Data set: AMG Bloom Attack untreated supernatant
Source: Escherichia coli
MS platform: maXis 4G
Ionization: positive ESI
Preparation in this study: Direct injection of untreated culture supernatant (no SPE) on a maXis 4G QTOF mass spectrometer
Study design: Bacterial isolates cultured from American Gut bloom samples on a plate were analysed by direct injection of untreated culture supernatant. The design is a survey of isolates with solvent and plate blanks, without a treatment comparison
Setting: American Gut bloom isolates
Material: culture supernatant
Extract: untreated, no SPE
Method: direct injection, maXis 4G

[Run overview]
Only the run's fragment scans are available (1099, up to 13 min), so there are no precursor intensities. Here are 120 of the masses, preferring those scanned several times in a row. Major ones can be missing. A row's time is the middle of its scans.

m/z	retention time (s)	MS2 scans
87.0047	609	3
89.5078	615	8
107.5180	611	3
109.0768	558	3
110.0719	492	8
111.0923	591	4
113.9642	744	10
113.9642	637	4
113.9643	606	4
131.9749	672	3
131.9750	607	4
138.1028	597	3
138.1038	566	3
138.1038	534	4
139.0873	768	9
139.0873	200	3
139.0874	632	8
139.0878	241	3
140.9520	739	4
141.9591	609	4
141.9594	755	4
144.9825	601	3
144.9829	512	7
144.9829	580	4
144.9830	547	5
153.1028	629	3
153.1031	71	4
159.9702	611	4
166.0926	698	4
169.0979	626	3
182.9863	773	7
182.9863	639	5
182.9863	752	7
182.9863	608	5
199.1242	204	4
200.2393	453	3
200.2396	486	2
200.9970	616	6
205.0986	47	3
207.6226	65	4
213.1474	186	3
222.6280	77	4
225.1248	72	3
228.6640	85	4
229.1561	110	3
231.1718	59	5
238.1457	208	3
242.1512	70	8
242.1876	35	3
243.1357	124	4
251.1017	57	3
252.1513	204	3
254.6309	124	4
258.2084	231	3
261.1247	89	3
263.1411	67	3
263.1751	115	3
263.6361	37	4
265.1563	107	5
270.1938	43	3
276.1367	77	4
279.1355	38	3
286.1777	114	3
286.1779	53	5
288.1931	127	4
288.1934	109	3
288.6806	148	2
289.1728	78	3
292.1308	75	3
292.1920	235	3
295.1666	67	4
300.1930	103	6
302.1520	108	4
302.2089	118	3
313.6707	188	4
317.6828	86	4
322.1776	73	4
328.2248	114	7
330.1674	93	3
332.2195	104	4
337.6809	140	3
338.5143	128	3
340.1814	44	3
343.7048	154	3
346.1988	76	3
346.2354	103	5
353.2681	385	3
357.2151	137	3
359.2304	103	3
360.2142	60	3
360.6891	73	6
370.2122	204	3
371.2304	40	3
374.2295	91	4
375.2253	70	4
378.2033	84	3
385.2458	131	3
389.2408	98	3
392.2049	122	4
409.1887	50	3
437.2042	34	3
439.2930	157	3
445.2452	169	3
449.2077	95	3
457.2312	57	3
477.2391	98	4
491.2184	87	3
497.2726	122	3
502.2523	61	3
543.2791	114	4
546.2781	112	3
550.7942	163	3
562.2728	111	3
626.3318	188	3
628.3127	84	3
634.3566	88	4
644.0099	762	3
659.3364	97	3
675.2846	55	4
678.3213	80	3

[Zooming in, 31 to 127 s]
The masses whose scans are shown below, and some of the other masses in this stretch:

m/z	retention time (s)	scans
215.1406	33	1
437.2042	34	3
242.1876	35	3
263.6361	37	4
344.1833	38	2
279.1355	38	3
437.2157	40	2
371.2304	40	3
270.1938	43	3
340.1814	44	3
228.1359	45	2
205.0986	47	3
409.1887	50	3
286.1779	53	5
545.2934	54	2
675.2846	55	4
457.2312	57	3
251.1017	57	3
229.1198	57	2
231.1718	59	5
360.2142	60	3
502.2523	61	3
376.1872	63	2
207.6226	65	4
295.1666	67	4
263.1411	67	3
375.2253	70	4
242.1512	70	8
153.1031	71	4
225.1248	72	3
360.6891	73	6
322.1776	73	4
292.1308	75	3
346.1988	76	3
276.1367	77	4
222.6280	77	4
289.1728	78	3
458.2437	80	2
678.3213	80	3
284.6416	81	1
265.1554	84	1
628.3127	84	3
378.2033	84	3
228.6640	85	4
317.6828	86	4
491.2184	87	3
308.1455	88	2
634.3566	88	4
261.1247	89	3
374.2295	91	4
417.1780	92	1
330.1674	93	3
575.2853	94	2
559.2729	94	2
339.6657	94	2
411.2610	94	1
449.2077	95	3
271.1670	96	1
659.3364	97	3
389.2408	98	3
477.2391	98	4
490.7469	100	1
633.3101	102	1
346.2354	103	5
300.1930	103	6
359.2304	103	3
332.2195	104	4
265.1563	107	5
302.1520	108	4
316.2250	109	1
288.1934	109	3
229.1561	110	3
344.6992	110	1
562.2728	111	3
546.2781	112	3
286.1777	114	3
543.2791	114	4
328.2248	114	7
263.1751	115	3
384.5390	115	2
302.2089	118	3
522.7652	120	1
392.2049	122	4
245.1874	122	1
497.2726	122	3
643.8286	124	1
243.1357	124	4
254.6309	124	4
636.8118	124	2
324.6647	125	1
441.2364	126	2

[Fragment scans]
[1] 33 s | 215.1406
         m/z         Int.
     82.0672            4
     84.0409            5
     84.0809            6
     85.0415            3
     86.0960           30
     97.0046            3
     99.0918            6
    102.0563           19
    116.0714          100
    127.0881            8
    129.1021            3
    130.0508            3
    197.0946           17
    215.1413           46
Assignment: C10H19N2O3+; most likely C10H18N2O3 as [M+H]+. No structure assigned.
Peaks: 215.1413: precursor; 127.0881: C6H11N2O+ (C4H8O2 lost); 116.0714: C5H10NO2+ (C5H9NO lost); 102.0563: C4H8NO2+; 99.0918: C5H11N2+; 86.0960: C5H12N+; 84.0809: C5H10N+

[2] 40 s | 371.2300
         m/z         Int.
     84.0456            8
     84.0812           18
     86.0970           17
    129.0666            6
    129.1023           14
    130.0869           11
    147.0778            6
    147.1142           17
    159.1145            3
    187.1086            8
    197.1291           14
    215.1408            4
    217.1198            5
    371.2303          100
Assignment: Composition C17H31N4O5+; not identified further.
Ranked candidates: Pyroglutamylisoleucyllysine, CCC(C)C(NC(=O)C1CCC(=O)N1)C(=O)NC(CCCCN)C(=O)O as [M+H]+: 0.21; PyroGlu-Leu-Lys, CC(C)CC(NC(=O)C1CCC(=O)N1)C(=O)NC(CCCCN)C(=O)O as [M+H]+: 0.07; glutamylisoleucyllysine, CCC(C)C(NC(=O)C(N)CCC(=O)O)C(=O)NC(CCCCN)C(=O)O as [M+H-H2O]+: 0.04; glutamylleucyllysine, CC(C)CC(NC(=O)C(N)CCC(=O)O)C(=O)NC(CCCCN)C(=O)O as [M+H-H2O]+: 0.04; none of these: 0.64
Peaks: 371.2303: precursor; 217.1198: C9H17N2O4+; 215.1408: C10H19N2O3+; 197.1291: C10H17N2O2+; 187.1086: C8H15N2O3+; 159.1145: C7H15N2O2+; 147.1142: C6H15N2O2+; 147.0778: C5H11N2O3+; 130.0869: C6H12NO2+; 129.1023: C6H13N2O+; 129.0666: C5H9N2O2+; 86.0970: C5H12N+; 84.0812: C5H10N+; 84.0456: C4H6NO+

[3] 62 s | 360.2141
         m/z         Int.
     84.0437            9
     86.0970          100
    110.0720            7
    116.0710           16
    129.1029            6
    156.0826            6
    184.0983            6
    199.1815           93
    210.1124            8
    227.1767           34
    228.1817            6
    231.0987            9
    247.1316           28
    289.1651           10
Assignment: C16H30N3O6+; most likely C16H29N3O6 as [M+H]+. No structure assigned.
Ranked candidates for C16H29N3O6 [M+H]+: Leu-Leu-Asp, CC(C)CC(N)C(=O)NC(CC(C)C)C(=O)NC(CC(=O)O)C(=O)O: 0.11; Ile-Ile-Asp, CCC(C)C(N)C(=O)NC(C(=O)NC(CC(=O)O)C(=O)O)C(C)CC: 0.10; Leu-Ile-Asp, CCC(C)C(NC(=O)C(N)CC(C)C)C(=O)NC(CC(=O)O)C(=O)O: 0.10; Ile-Leu-Asp, CCC(C)C(N)C(=O)NC(CC(C)C)C(=O)NC(CC(=O)O)C(=O)O: 0.10; none of these: 0.59
Peaks: 289.1651: C14H25O6+ (C2H5N3 lost); 247.1316: C13H17N3O2+•; 231.0987: C9H15N2O5+; 227.1767: C12H23N2O2+; 210.1124: C11H16NO3+; 199.1815: C11H23N2O+; 184.0983: C9H14NO3+; 129.1029: C6H13N2O+; 116.0710: C5H10NO2+; 110.0720: C5H8N3+; 86.0970: C5H12N+; 84.0437: C4H6NO+

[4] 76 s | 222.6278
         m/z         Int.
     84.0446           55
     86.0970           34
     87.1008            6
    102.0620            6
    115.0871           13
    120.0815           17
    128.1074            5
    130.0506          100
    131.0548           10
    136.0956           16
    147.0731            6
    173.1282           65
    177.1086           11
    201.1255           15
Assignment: No formula scored well. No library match.

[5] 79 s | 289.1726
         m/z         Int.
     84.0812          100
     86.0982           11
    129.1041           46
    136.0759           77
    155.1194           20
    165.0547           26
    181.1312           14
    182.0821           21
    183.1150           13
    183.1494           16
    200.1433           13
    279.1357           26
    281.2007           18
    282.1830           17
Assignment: By mass alone: 155.1194 C8H15N2O+, 84.0812 C5H10N+. Commonly read as 84.0812 (lysine or pipecolate immonium), though other structures fit. No formula scored well. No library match.

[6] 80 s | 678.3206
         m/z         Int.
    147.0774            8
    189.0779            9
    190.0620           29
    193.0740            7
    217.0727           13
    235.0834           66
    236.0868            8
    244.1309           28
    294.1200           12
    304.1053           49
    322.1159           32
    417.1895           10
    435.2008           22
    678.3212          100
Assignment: Tentative composition C29H44N9O10+.
Peaks: 678.3212: precursor; 190.0620: C9H8N3O2+; 189.0779: C9H9N4O+; 147.0774: C5H11N2O3+

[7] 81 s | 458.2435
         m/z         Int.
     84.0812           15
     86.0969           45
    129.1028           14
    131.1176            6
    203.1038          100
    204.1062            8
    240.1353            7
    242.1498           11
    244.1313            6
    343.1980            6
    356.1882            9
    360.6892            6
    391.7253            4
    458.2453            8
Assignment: By mass alone: 86.0969 C5H12N+, 84.0812 C5H10N+. Commonly read as 86.0969 (leucine or isoleucine immonium), though other structures fit. No formula scored well. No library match.

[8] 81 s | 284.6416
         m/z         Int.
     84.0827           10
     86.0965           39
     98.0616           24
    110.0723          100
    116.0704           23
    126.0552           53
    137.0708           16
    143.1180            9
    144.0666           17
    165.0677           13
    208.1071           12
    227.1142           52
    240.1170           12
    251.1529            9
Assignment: No formula scored well. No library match.

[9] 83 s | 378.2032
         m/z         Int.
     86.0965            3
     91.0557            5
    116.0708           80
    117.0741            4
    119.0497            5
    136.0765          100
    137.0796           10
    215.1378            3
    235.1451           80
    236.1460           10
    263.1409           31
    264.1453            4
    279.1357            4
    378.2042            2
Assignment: Likely Tyr-Val-Pro, CC(C)C(NC(=O)C(N)Cc1ccc(O)cc1)C(=O)N1CCCC1C(=O)O or a close isomer (C19H27N3O5, [M+H]+).
Peaks: 378.2042: precursor; 279.1357: C14H19N2O4+ (C5H9NO lost); 263.1409: C14H19N2O3+; 235.1451: C13H19N2O2+; 136.0765: C8H10NO+; 119.0497: C8H7O+; 116.0708: C5H10NO2+

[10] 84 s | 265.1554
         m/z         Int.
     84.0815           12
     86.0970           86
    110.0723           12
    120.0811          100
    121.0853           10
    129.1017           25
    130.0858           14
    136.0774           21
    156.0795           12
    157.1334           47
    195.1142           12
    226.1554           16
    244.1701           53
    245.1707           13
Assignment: C14H21N2O3+; most likely C14H20N2O3 as [M+H]+. No structure assigned.
Peaks: 195.1142: C10H15N2O2+ (C4H6O lost); 157.1334: C8H17N2O+; 130.0858: C6H12NO2+; 129.1017: C6H13N2O+; 120.0811: C8H10N+; 86.0970: C5H12N+; 84.0815: C5H10N+

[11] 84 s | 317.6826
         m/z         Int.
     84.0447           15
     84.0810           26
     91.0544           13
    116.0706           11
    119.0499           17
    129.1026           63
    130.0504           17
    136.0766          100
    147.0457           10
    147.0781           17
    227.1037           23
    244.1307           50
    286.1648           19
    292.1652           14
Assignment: By mass alone: 116.0706 C5H10NO2+, 91.0544 C7H7+, 84.0810 C5H10N+, 84.0447 C4H6NO+. Commonly read as 84.0810 (lysine or pipecolate immonium), 84.0447 (glutamate or glutamine fragment), though other structures fit. No formula scored well. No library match.

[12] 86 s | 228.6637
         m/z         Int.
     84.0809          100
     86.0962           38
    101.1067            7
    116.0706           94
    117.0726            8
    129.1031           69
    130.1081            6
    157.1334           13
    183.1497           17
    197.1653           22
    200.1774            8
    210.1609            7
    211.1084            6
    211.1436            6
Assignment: No formula scored well. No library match.

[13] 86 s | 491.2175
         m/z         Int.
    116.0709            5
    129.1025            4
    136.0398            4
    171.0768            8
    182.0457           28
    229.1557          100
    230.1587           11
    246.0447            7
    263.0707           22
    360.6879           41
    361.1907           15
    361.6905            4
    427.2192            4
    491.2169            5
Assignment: C20H35N4O8S+; most likely C20H34N4O8S as [M+H]+. No structure assigned.
Peaks: 491.2169: precursor; 246.0447: C9H12NO5S+; 229.1557: C11H21N2O3+; 182.0457: C8H8NO4+; 171.0768: C7H11N2O3+; 136.0398: C7H6NO2+; 129.1025: C6H13N2O+; 116.0709: C5H10NO2+

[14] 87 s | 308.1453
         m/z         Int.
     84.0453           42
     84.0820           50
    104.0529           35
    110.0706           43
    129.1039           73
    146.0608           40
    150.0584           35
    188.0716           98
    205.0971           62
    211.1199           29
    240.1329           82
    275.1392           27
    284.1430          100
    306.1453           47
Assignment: By mass alone: 84.0820 C5H10N+, 84.0453 C4H6NO+. Commonly read as 84.0820 (lysine or pipecolate immonium), 84.0453 (glutamate or glutamine fragment), though other structures fit. No formula scored well. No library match.

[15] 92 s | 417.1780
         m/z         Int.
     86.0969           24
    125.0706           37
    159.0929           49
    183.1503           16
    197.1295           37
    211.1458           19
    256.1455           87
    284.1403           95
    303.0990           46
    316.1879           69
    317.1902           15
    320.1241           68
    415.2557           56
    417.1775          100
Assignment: Likely O=C(O)CC(NC(=O)C(Cc1c[nH]c2ccccc12)NC(=O)C1CCCN1)C(=O)O or a close isomer (C20H24N4O6, [M+H]+).
Peaks: 417.1775: precursor; 320.1241: C15H18N3O5+ (C5H7NO lost); 303.0990: C15H15N2O5+; 284.1403: C16H18N3O2+; 256.1455: C15H18N3O+; 211.1458: C11H19N2O2+; 197.1295: C10H17N2O2+; 183.1503: C10H19N2O+; 159.0929: C10H11N2+; 125.0706: C6H9N2O+; 86.0969: C5H12N+

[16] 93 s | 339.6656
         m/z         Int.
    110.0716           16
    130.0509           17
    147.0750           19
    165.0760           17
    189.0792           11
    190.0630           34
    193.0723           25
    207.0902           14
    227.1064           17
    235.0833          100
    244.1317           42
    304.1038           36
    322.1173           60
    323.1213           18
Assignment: By mass alone: 130.0509 C5H8NO3+. No formula scored well. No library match.

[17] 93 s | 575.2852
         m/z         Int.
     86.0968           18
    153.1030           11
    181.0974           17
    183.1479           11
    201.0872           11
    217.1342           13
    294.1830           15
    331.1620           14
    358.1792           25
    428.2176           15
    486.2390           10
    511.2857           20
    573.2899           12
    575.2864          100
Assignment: [M+H]+ of C27H38N6O8; a weak lead is NC(=O)CCC(NC(=O)C1CCCN1C(=O)C1CCCN1C(=O)C(N)Cc1ccccc1)C(=O)NC(CO)C(=O)O or something close to it. A better scan would help confirm this.
Peaks: 575.2864: precursor; 331.1620: C13H23N4O6+; 294.1830: C15H24N3O3+; 217.1342: C13H17N2O+; 201.0872: C8H13N2O4+; 181.0974: C9H13N2O2+; 153.1030: C8H13N2O+; 86.0968: C5H12N+

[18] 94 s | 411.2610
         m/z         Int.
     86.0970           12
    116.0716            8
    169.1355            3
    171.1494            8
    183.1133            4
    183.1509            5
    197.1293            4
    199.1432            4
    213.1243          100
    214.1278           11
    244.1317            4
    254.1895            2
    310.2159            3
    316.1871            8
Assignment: Likely CC(C)C(N)C(=O)NC(C(=O)N1CCCC1C(=O)N1CCCC1C(=O)O)C(C)C or a close isomer (C20H34N4O5, [M+H]+).
Peaks: 316.1871: C14H26N3O5+ (C6H9N lost); 213.1243: C10H17N2O3+; 183.1509: C10H19N2O+; 171.1494: C9H19N2O+; 116.0716: C5H10NO2+; 86.0970: C5H12N+

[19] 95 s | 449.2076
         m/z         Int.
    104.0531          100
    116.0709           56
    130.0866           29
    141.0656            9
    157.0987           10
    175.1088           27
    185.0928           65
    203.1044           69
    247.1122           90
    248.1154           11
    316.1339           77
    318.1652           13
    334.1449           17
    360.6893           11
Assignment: Likely CSCCC(NC(=O)C(NC(=O)C(N)C(C)O)C(C)O)C(=O)N1CCCC1C(=O)O or a close isomer (C18H32N4O7S, [M+H]+).
Peaks: 334.1449: C13H24N3O5S+; 316.1339: C13H22N3O4S+; 247.1122: C10H19N2O3S+; 203.1044: C8H15N2O4+; 185.0928: C8H13N2O3+; 175.1088: C7H15N2O3+; 157.0987: C7H13N2O2+; 141.0656: C6H9N2O2+; 130.0866: C6H12NO2+; 116.0709: C5H10NO2+; 104.0531: C4H10NS+

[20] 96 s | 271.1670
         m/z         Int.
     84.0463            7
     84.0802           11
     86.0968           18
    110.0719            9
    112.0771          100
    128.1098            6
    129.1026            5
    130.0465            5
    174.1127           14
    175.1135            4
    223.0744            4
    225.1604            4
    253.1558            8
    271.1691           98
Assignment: Formula candidates: C13H23N2O4+ 0.84. If right, neutral C13H22N2O4, [M+H]+. Under C13H23N2O4+: peaks explained: 253.1558 C13H21N2O3+, 225.1604 C12H21N2O2+, 174.1127 C8H16NO3+, 129.1026 C6H13N2O+, 112.0771 C6H10NO+, 86.0968 C5H12N+, 84.0802 C5H10N+. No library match.

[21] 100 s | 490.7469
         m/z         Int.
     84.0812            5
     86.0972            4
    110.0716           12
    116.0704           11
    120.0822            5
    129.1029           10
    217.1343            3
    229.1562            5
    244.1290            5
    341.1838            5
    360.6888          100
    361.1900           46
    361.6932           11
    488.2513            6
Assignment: By mass alone: 116.0704 C5H10NO2+, 84.0812 C5H10N+. No formula scored well. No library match.

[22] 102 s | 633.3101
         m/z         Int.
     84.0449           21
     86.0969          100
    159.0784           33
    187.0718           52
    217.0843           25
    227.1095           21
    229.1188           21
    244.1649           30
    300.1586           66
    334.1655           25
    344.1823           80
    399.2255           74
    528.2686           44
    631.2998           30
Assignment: Tentative composition C26H45N6O12+.
Peaks: 528.2686: C23H38N5O9+; 344.1823: C15H26N3O6+; 229.1188: C10H17N2O4+; 217.0843: C9H9N6O+; 187.0718: C7H11N2O4+; 86.0969: C5H12N+; 84.0449: C4H6NO+

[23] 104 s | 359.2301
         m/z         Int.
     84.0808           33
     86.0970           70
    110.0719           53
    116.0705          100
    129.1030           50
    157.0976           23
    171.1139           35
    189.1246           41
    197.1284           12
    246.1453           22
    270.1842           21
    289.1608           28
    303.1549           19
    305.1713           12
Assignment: C16H31N4O5+; most likely C16H30N4O5 as [M+H]+. No structure assigned. A better scan would help confirm this.
Peaks: 246.1453: C10H20N3O4+; 197.1284: C10H17N2O2+; 189.1246: C8H17N2O3+; 171.1139: C8H15N2O2+; 157.0976: C7H13N2O2+; 129.1030: C6H13N2O+; 116.0705: C5H10NO2+; 110.0719: C5H8N3+; 86.0970: C5H12N+; 84.0808: C5H10N+

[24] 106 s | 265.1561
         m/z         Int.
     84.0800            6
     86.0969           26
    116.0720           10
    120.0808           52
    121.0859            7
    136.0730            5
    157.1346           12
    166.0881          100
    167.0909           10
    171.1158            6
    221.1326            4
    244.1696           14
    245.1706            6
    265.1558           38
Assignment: Composition C14H21N2O3+; not identified further. A better scan would help confirm this.

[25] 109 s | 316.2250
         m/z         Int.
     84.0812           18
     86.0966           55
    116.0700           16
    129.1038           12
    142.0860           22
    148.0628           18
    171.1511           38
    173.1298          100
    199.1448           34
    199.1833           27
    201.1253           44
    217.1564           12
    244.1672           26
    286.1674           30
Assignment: C15H30N3O4+; most likely C15H29N3O4 as [M+H]+. No structure assigned.
Peaks: 244.1672: C11H22N3O3+ (C4H8O lost); 217.1564: C10H21N2O3+ (C5H9NO lost); 201.1253: C9H17N2O3+; 199.1448: C10H19N2O2+; 173.1298: C8H17N2O2+; 148.0628: C8H8N2O+•; 142.0860: C7H12NO2+; 86.0966: C5H12N+; 84.0812: C5H10N+

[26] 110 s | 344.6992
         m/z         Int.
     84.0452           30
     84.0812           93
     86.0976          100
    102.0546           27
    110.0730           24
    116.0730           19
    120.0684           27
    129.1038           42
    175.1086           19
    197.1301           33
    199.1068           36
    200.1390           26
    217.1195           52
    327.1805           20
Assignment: By mass alone: 129.1038 C6H13N2O+, 102.0546 C4H8NO2+, 86.0976 C5H12N+, 84.0812 C5H10N+, 84.0452 C4H6NO+. Commonly read as 86.0976 (leucine or isoleucine immonium), 84.0812 (lysine or pipecolate immonium), 84.0452 (glutamate or glutamine fragment), though other structures fit. No formula scored well. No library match.

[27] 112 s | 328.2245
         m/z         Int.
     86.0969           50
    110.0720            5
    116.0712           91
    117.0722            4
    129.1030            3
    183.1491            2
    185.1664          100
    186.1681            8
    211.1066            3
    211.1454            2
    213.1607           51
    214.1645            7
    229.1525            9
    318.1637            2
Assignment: C16H30N3O4+; most likely C16H29N3O4 as [M+H]+. No structure assigned.
Ranked candidates for C16H29N3O4 [M+H]+: Val-Leu-Pro, CC(C)CC(NC(=O)C(N)C(C)C)C(=O)N1CCCC1C(=O)O: 0.29; Val-Ile-Pro, CCC(C)C(NC(=O)C(N)C(C)C)C(=O)N1CCCC1C(=O)O: 0.14; Ile-Val-Pro, CCC(C)C(N)C(=O)NC(C(=O)N1CCCC1C(=O)O)C(C)C: 0.06; Leu-Val-Pro, CC(C)CC(N)C(=O)NC(C(=O)N1CCCC1C(=O)O)C(C)C: 0.05; none of these: 0.46
Peaks: 213.1607: C11H21N2O2+; 185.1664: C10H21N2O+; 116.0712: C5H10NO2+; 110.0720: C5H8N3+; 86.0969: C5H12N+

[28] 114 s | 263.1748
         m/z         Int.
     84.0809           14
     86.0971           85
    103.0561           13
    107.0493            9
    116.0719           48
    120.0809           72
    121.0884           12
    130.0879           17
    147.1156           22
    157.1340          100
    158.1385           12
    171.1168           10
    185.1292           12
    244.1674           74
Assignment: By mass alone: 120.0809 C8H10N+, 116.0719 C5H10NO2+, 86.0971 C5H12N+, 84.0809 C5H10N+. Commonly read as 120.0809 (phenylalanine immonium), 86.0971 (leucine or isoleucine immonium), though other structures fit. No formula scored well. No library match.

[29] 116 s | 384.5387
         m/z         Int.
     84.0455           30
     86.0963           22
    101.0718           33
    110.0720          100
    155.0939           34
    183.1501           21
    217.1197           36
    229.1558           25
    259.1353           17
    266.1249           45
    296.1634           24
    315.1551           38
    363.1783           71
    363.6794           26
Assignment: By mass alone: 101.0718 C4H9N2O+, 86.0963 C5H12N+, 84.0455 C4H6NO+. Commonly read as 86.0963 (leucine or isoleucine immonium), 84.0455 (glutamate or glutamine fragment), though other structures fit. No formula scored well. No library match.

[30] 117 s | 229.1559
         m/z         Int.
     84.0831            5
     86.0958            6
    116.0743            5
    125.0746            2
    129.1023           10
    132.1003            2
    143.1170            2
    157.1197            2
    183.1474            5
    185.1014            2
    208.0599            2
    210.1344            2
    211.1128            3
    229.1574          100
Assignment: By mass alone: 86.0958 C5H12N+. Commonly read as 86.0958 (leucine or isoleucine immonium), though other structures fit. No formula scored well. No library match.

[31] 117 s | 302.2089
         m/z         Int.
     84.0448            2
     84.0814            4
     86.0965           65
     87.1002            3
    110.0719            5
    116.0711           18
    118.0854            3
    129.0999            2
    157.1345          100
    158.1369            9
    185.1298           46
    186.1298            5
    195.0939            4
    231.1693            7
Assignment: [M+H]+ of C14H27N3O4; a weak lead is Ala-Ile-Val, CCC(C)C(NC(=O)C(C)N)C(=O)NC(C(=O)O)C(C)C or something close to it.
Peaks: 185.1298: C9H17N2O2+; 157.1345: C8H17N2O+; 116.0711: C5H10NO2+; 110.0719: C5H8N3+; 86.0965: C5H12N+

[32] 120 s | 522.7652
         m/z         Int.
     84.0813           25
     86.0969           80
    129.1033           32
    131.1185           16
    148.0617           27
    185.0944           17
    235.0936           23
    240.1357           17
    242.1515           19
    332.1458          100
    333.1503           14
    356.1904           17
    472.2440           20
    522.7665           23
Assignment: By mass alone: 129.1033 C6H13N2O+, 86.0969 C5H12N+, 84.0813 C5H10N+. Commonly read as 86.0969 (leucine or isoleucine immonium), 84.0813 (lysine or pipecolate immonium), though other structures fit. No formula scored well. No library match.

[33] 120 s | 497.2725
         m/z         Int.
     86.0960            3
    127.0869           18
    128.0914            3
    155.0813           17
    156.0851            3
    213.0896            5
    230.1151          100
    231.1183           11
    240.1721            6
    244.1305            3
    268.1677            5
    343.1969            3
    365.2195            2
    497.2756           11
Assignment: [M+H]+ of C22H36N6O7; a weak lead is CCC(C)C(NC(=O)C1CCCN1C(=O)CN)C(=O)N1CCCC1C(=O)NC(CC(N)=O)C(=O)O or something close to it. Likely class: Polypeptides.
Peaks: 497.2756: precursor; 268.1677: C13H22N3O3+; 240.1721: C12H22N3O2+; 230.1151: C9H16N3O4+; 213.0896: C10H9N6+; 155.0813: C7H11N2O2+; 127.0869: C6H11N2O+

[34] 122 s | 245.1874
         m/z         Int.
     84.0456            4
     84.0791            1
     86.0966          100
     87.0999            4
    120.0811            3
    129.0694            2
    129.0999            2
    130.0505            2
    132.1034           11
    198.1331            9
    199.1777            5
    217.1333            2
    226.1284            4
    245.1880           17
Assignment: C12H25N2O3+; most likely C12H24N2O3 as [M+H]+. No structure assigned. A better scan would help confirm this.
Ranked candidates for C12H24N2O3 [M+H]+: Leucylleucine, CC(C)CC(N)C(=O)NC(CC(C)C)C(=O)O: 0.06; H-Leu-Ile-OH, CCC(C)C(NC(=O)C(N)CC(C)C)C(=O)O: 0.05; none of these: 0.89
Peaks: 245.1880: precursor; 132.1034: C6H14NO2+; 86.0966: C5H12N+; 84.0456: C4H6NO+

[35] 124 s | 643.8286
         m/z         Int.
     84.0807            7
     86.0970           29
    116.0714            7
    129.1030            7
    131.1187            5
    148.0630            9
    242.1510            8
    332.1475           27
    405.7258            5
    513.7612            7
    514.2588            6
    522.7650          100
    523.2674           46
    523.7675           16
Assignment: By mass alone: 129.1030 C6H13N2O+, 116.0714 C5H10NO2+, 86.0970 C5H12N+, 84.0807 C5H10N+. Commonly read as 86.0970 (leucine or isoleucine immonium), though other structures fit. No formula scored well. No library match.

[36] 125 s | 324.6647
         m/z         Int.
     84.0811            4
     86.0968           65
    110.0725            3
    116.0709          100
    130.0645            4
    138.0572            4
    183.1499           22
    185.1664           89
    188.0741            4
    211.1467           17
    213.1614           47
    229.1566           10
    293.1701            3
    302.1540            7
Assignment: By mass alone: 116.0709 C5H10NO2+, 86.0968 C5H12N+. Commonly read as 86.0968 (leucine or isoleucine immonium), though other structures fit. No formula scored well. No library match.

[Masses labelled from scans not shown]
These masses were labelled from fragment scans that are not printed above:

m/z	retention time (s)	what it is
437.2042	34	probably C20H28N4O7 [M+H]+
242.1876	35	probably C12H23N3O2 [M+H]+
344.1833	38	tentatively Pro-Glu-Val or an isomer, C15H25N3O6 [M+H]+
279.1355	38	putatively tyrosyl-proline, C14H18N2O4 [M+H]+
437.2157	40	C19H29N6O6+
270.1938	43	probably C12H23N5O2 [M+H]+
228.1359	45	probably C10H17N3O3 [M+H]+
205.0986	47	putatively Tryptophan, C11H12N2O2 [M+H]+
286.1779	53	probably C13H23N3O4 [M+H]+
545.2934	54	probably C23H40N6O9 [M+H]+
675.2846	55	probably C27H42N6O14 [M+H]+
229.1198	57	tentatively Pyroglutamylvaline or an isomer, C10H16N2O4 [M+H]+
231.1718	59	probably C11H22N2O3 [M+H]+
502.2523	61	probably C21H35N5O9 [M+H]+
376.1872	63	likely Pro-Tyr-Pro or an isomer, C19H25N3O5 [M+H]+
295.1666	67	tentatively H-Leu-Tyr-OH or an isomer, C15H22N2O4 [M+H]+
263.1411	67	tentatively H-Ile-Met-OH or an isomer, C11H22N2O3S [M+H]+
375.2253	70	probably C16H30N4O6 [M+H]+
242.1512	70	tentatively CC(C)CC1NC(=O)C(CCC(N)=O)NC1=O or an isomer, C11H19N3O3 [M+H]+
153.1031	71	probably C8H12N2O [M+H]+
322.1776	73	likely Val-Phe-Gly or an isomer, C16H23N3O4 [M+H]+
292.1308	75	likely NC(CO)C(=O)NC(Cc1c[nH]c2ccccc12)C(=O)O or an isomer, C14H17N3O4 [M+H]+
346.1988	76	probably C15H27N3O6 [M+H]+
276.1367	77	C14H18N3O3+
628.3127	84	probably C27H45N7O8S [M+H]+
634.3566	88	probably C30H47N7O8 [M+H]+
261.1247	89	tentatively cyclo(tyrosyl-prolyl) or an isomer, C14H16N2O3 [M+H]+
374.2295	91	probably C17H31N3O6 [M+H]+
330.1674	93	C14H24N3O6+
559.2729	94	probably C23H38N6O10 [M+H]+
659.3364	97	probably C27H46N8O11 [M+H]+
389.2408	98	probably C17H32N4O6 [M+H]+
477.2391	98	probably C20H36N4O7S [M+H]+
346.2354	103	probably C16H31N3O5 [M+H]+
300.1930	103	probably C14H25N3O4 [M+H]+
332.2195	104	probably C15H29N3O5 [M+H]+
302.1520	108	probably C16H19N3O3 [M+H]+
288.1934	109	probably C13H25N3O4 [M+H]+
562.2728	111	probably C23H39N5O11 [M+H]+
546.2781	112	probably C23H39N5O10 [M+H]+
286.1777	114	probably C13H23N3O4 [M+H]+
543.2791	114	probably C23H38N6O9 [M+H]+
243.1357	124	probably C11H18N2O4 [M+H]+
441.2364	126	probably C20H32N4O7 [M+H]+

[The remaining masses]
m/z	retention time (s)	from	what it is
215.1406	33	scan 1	probably C10H18N2O3 [M+H]+
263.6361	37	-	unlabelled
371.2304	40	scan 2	C17H31N4O5+
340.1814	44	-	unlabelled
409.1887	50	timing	probably [2M+H]+ of the molecule that gives 205.0986 (putatively Tryptophan)
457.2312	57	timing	probably [2M+H]+ of the molecule that gives 229.1198 (tentatively Pyroglutamylvaline or an isomer)
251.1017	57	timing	probably [M+Na]+ of the molecule that gives 229.1198 (tentatively Pyroglutamylvaline or an isomer)
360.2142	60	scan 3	probably C16H29N3O6 [M+H]+
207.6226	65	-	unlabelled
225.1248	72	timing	probably [M+H-NH3]+ of the molecule that gives 242.1512 (tentatively CC(C)CC1NC(=O)C(CCC(N)=O)NC1=O or an isomer)
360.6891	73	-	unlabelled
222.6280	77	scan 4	unlabelled
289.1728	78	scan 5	unlabelled
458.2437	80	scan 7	unlabelled
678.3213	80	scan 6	tentatively C29H44N9O10+
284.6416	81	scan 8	unlabelled
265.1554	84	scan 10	probably C14H20N2O3 [M+H]+
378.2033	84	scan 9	likely Tyr-Val-Pro or an isomer, C19H27N3O5 [M+H]+
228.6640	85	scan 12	unlabelled
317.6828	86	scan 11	unlabelled
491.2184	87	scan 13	probably C20H34N4O8S [M+H]+
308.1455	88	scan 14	unlabelled
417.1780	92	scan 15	likely O=C(O)CC(NC(=O)C(Cc1c[nH]c2ccccc12)NC(=O)C1CCCN1)C(=O)O or an isomer, C20H24N4O6 [M+H]+
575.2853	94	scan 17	tentatively NC(=O)CCC(NC(=O)C1CCCN1C(=O)C1CCCN1C(=O)C(N)Cc1ccccc1)C(=O)NC(CO)C(=O)O or an isomer, C27H38N6O8 [M+H]+
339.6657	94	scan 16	unlabelled
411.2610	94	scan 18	likely CC(C)C(N)C(=O)NC(C(=O)N1CCCC1C(=O)N1CCCC1C(=O)O)C(C)C or an isomer, C20H34N4O5 [M+H]+
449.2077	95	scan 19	likely CSCCC(NC(=O)C(NC(=O)C(N)C(C)O)C(C)O)C(=O)N1CCCC1C(=O)O or an isomer, C18H32N4O7S [M+H]+
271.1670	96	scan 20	unlabelled
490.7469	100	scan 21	unlabelled
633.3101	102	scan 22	tentatively C26H45N6O12+
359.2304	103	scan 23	probably C16H30N4O5 [M+H]+
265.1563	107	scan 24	probably C14H21N2O3+
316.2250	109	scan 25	probably C15H29N3O4 [M+H]+
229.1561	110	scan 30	unlabelled
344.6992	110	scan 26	unlabelled
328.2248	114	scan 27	probably C16H29N3O4 [M+H]+
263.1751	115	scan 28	unlabelled
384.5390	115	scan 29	unlabelled
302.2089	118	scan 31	tentatively Ala-Ile-Val or an isomer, C14H27N3O4 [M+H]+
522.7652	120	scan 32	unlabelled
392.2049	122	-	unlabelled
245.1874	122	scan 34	probably C12H24N2O3 [M+H]+
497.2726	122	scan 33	tentatively CCC(C)C(NC(=O)C1CCCN1C(=O)CN)C(=O)N1CCCC1C(=O)NC(CC(N)=O)C(=O)O or an isomer, C22H36N6O7 [M+H]+
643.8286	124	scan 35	unlabelled
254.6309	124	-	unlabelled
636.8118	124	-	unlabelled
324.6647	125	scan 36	unlabelled

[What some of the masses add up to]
- At 47 s, 2 masses probably come from one molecule, putatively Tryptophan (C11H12N2O2): 205.0986 [M+H]+ and 409.1887 [2M+H]+.
- At 57 s, 3 masses probably come from one molecule, tentatively Pyroglutamylvaline or an isomer (C10H16N2O4): 229.1198 [M+H]+, 251.1017 [M+Na]+ and 457.2312 [2M+H]+.
- At 70 s, 2 masses probably come from one molecule, tentatively CC(C)CC1NC(=O)C(CCC(N)=O)NC1=O or an isomer (C11H19N3O3): 242.1512 [M+H]+ and 225.1248 [M+H-NH3]+.